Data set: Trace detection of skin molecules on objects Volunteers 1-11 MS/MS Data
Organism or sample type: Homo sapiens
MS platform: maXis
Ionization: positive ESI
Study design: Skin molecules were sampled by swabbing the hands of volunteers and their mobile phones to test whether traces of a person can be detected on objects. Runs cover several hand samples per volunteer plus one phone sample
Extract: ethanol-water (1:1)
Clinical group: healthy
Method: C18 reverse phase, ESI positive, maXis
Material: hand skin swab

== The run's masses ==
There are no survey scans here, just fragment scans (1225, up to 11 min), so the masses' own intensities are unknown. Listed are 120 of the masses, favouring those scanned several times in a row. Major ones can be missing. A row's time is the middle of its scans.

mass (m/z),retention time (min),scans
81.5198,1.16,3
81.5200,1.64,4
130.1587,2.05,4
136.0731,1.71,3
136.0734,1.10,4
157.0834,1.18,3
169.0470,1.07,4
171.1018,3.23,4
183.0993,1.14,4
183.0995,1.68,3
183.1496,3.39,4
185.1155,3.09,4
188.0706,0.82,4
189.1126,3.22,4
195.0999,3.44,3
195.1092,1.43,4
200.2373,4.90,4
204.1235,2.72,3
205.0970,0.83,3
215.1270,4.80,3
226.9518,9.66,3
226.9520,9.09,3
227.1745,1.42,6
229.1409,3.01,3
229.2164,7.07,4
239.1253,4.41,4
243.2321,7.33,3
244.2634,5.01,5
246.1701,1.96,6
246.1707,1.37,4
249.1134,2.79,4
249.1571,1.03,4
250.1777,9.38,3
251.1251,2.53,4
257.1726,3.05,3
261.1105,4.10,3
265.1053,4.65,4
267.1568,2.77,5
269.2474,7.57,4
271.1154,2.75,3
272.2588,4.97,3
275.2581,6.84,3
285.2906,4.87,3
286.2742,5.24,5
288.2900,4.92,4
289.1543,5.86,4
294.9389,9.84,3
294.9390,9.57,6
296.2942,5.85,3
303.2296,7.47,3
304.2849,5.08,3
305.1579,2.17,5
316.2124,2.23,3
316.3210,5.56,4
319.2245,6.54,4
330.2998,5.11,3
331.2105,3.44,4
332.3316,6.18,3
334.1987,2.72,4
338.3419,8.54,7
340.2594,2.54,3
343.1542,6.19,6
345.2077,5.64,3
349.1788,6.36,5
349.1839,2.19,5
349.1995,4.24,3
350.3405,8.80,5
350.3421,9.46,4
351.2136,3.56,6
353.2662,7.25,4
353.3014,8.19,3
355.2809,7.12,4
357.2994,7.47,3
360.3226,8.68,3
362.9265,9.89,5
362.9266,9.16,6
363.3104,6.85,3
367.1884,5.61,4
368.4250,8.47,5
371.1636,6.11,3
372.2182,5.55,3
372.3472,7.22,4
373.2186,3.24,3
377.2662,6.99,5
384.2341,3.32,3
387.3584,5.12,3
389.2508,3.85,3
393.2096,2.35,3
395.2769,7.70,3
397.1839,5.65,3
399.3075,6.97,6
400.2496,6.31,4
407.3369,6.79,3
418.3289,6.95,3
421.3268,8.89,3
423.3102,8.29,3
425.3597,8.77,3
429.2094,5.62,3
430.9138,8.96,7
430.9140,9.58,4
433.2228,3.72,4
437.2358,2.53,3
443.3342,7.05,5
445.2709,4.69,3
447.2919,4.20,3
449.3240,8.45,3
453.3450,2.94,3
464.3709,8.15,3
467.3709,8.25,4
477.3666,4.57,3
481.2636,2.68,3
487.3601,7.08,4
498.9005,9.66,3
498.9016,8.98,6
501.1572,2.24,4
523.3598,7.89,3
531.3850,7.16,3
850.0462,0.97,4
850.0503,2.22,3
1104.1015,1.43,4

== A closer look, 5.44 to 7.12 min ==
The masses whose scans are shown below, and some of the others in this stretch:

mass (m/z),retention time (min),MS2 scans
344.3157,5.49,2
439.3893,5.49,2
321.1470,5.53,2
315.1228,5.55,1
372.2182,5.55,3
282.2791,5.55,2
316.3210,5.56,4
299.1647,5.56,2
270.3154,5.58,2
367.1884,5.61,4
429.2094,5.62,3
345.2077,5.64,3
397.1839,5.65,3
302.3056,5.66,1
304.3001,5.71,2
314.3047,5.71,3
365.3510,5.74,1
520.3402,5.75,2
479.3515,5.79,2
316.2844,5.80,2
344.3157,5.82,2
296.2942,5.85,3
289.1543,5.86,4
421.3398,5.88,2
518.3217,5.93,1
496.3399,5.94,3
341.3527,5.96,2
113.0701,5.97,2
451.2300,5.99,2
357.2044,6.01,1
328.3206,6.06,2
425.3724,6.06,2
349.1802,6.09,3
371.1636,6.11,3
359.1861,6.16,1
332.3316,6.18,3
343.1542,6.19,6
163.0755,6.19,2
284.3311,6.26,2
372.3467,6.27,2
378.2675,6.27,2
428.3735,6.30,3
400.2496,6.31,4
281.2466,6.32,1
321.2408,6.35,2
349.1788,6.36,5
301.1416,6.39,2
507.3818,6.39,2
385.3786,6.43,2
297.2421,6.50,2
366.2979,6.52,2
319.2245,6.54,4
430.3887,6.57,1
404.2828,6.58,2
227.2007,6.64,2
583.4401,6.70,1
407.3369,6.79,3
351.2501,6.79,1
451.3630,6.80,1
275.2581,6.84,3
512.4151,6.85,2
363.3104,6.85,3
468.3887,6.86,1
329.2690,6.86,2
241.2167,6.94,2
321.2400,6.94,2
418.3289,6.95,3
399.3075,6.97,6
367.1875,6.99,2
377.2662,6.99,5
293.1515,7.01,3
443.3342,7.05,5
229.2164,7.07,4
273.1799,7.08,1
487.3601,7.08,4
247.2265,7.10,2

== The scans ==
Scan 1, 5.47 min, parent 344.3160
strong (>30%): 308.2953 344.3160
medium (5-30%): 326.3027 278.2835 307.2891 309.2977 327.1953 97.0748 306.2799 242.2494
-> Best ion formula, uncertain: C20H42NO3+. A better scan would help confirm this. Estimated probability 0.76.
Peak formulas, by exact mass:
- 242.2494 C15H32NO+ (loss of C5H10O2)
- 278.2835 C19H36N+
- 308.2953 C20H38NO+ (loss of 2 H2O)
- 344.3160 C20H42NO3+ precursor

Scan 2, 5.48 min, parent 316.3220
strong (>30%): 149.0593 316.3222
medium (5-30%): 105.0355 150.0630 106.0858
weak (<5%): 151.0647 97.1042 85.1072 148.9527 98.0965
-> Best ion formula, uncertain: C19H42NO2+. A better scan would help confirm this.

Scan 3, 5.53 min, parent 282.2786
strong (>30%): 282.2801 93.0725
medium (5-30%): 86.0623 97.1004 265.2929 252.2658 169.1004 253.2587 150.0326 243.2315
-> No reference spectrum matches. No confident formula. Precursor loses CH2O to 252.2658. By mass alone: 97.1004 C7H13+.

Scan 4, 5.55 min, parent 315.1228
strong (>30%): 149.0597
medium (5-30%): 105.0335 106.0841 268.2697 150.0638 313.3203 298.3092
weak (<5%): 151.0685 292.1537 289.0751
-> Best ion formula, uncertain: C16H20NaO5+. Estimated probability 0.57.
Peak formulas, by exact mass:
- 105.0335 C7H5O+
- 149.0597 C9H9O2+ (loss of C7H11NaO3)

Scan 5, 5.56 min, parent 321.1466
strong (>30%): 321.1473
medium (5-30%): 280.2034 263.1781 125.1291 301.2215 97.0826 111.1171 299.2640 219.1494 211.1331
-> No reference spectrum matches. No confident formula. By mass alone: 111.1171 C8H15+.

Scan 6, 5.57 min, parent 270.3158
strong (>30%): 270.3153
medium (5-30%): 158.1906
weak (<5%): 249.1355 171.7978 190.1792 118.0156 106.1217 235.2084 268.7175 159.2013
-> Best ion formula, uncertain: C18H40N+. A better scan would help confirm this.

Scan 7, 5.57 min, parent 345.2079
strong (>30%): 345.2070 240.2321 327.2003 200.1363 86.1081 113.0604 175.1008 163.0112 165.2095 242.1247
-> Best ion formula, uncertain: C21H29O4+. Some main peaks are unassigned, so the spectrum may be mixed.

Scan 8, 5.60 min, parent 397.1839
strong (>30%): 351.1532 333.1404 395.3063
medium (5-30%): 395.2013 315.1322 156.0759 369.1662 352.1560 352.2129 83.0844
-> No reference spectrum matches. No confident formula. By mass alone: 83.0844 C6H11+.

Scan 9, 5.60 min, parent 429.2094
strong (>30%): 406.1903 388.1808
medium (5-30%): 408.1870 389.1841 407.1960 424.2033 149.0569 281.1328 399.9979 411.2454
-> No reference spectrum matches. No confident formula.

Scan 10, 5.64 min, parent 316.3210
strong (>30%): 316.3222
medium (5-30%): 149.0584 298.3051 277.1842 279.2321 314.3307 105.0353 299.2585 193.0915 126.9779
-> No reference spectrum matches. No confident formula.

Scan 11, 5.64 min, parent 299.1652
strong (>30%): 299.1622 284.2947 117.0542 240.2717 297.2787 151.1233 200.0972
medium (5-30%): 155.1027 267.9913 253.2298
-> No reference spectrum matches. No confident formula. By mass alone: 151.1233 C9H15N2+, 117.0542 C5H9O3+.

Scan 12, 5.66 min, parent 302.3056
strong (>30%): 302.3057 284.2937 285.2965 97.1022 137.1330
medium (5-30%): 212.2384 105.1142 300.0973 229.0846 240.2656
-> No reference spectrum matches. No confident formula. Precursor loses H2O to 284.2937. By mass alone: 97.1022 C7H13+.

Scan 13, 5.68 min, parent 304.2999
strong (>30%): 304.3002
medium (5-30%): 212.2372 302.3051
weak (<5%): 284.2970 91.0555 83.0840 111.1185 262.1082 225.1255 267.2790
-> Best ion formula, uncertain: C21H38N+. A better scan would help confirm this.

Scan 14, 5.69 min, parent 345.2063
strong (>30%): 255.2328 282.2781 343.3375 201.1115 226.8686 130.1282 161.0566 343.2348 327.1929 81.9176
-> Best ion formula, uncertain: C21H29O4+. A better scan would help confirm this. Some main peaks are unassigned, so the spectrum may be mixed.

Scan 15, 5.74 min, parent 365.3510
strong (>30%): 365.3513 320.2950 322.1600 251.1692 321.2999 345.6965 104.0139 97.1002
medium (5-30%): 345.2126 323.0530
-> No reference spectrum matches. No confident formula. By mass alone: 97.1002 C7H13+.

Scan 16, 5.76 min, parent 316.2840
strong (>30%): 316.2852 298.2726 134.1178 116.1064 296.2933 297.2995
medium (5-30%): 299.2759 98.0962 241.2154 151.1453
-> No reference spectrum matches. No confident formula. By mass alone: 134.1178 C6H16NO2+, 98.0962 C6H12N+.

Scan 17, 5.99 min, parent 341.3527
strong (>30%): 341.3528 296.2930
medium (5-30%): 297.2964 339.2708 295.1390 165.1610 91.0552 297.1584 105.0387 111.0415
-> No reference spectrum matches. No confident formula. Precursor loses C2H7N to 296.2930. By mass alone: 91.0552 C7H7+.

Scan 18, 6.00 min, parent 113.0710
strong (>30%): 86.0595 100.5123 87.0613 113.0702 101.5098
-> Ion C5H9N2O+, likely [M+H]+ of C5H8N2O; structure open.

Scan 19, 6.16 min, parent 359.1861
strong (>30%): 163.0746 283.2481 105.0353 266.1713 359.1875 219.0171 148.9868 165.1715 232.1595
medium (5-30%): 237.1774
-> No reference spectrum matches. No confident formula.

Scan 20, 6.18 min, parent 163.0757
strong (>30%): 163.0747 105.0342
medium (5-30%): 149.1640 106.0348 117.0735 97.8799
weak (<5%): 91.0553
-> Best ion formula, uncertain: C10H11O2+. A better scan would help confirm this.

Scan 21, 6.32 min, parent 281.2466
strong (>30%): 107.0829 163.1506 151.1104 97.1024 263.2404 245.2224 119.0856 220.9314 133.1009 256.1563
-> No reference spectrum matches. No confident formula. Precursor loses 2 H2O to 245.2224.

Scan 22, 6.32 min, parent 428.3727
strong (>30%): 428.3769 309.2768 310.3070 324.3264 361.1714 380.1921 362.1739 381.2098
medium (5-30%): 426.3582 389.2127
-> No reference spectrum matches. No confident formula.

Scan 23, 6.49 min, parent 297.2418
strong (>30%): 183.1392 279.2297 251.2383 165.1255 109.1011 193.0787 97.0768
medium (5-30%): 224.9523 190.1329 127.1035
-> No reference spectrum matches. No confident formula. Precursor loses H2O to 279.2297. By mass alone: 109.1011 C8H13+, 97.0768 C5H9N2+.

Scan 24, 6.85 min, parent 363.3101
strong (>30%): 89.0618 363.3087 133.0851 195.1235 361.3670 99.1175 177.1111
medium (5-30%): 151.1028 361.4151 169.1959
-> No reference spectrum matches. No confident formula. By mass alone: 169.1959 C12H25+, 99.1175 C7H15+.

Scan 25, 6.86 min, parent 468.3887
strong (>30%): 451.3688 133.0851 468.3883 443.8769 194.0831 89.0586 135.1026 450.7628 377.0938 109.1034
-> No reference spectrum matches. No confident formula. By mass alone: 89.0586 C4H9O2+.

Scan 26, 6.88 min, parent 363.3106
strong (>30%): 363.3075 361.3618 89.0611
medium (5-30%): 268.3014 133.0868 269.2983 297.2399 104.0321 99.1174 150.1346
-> Best ion formula, uncertain: C20H43O5+. A better scan would help confirm this. Some main peaks are unassigned, so the spectrum may be mixed.

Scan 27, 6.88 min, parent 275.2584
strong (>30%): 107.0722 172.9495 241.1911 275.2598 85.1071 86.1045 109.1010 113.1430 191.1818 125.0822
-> Best ion formula, uncertain: C16H35O3+. A better scan would help confirm this. Some main peaks are unassigned, so the spectrum may be mixed.

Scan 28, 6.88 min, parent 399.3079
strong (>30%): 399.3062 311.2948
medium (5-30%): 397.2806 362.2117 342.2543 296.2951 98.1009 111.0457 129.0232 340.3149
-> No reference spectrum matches. No confident formula.

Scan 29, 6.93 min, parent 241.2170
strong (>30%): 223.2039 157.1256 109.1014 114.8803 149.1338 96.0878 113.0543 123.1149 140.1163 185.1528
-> Best ion formula, uncertain: C15H29O2+. Some main peaks are unassigned, so the spectrum may be mixed.

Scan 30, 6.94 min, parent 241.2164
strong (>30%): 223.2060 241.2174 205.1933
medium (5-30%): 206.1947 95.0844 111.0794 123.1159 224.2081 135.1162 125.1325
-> Best ion formula, uncertain: C15H29O2+. A better scan would help confirm this.

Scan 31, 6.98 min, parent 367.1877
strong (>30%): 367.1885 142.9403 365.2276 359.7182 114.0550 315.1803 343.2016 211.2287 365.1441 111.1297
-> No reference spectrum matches. No confident formula. By mass alone: 114.0550 C5H8NO2+.

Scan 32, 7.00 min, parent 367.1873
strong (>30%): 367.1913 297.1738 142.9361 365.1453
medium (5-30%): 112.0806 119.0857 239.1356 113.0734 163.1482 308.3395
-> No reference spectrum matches. No confident formula. By mass alone: 163.1482 C12H19+, 119.0857 C9H11+.

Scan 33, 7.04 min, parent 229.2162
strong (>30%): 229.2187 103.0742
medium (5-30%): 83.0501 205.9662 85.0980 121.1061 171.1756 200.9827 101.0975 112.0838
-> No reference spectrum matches. No confident formula.

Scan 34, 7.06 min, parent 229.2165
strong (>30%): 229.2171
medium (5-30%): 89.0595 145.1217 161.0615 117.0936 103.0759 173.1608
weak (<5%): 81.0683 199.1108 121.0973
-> Best ion formula, uncertain: C14H29O2+. A better scan would help confirm this.

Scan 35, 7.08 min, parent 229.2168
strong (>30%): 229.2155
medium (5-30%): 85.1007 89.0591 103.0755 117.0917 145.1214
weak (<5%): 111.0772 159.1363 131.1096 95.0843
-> Best ion formula, uncertain: C14H29O2+.

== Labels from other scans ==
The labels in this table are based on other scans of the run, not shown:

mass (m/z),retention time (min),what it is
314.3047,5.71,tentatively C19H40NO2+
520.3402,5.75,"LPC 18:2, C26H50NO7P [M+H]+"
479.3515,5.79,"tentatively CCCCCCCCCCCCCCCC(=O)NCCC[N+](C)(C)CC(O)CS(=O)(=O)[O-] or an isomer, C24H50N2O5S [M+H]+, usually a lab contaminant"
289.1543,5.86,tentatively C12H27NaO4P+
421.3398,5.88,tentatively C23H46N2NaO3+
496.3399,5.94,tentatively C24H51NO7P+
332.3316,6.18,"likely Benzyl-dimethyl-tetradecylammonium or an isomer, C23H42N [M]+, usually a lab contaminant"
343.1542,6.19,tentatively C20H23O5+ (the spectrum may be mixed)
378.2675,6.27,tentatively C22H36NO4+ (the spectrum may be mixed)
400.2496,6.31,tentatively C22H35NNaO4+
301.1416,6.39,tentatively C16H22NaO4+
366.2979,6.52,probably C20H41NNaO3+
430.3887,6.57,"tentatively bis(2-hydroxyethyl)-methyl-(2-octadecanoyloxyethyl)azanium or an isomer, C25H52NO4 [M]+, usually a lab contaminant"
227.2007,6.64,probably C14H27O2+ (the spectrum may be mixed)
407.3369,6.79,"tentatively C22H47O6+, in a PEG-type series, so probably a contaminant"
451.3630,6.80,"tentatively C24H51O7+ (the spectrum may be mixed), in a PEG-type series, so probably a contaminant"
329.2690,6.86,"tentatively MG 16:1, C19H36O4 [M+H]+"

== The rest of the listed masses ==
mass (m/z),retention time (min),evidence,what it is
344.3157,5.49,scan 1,tentatively C20H42NO3+
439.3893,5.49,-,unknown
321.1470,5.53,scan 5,unknown
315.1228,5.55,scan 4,tentatively C16H20NaO5+
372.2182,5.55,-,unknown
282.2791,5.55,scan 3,unknown
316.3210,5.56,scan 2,tentatively C19H42NO2+
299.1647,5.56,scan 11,unknown
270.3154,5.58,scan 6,tentatively C18H40N+
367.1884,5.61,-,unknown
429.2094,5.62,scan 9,unknown
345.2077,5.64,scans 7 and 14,tentatively C21H29O4+ (the spectrum may be mixed)
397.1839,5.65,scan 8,unknown
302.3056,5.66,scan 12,unknown
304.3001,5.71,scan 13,tentatively C21H38N+
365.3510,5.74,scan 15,unknown
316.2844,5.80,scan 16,unknown
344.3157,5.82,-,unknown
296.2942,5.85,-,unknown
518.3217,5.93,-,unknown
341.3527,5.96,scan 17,unknown
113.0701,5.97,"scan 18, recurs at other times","probably C5H8N2O [M+H]+ (perhaps background, or a peak's tail)"
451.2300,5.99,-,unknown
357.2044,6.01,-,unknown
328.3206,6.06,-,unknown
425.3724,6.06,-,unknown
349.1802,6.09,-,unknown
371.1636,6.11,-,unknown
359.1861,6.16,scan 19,unknown
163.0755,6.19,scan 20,tentatively C10H11O2+
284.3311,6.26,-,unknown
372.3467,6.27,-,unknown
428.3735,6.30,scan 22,unknown
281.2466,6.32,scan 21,unknown
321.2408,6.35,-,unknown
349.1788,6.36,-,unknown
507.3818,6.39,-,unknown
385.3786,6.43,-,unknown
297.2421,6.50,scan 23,unknown
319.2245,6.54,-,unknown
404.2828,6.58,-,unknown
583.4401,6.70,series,"likely an ethoxylated polymer, in a series with steps of C2H4O"
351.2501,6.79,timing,probably [M+Na]+ of the molecule that gives 329.2690 (tentatively MG 16:1)
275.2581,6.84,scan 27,"tentatively C16H35O3+ (the spectrum may be mixed), in a PEG-type series, so probably a contaminant"
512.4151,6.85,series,"likely an ethoxylated polymer, in a series with steps of C2H4O"
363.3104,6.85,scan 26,"tentatively C20H43O5+ (the spectrum may be mixed), in a PEG-type series, so probably a contaminant"
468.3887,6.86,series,"likely an ethoxylated polymer, in a series with steps of C2H4O"
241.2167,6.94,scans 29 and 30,tentatively C15H29O2+ (the spectrum may be mixed)
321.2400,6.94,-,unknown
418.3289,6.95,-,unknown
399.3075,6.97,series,"likely an ethoxylated polymer, in a series with steps of C2H4O"
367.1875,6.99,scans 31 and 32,unknown
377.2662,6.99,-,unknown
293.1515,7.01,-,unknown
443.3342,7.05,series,"likely an ethoxylated polymer, in a series with steps of C2H4O"
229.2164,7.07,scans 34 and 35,tentatively C14H29O2+
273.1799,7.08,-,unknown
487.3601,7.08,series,"likely an ethoxylated polymer, in a series with steps of C2H4O"
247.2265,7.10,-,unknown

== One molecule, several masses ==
- At 6.86 min, 2 masses probably come from one molecule, tentatively MG 16:1 (C19H36O4): 329.2690 [M+H]+ and 351.2501 [M+Na]+.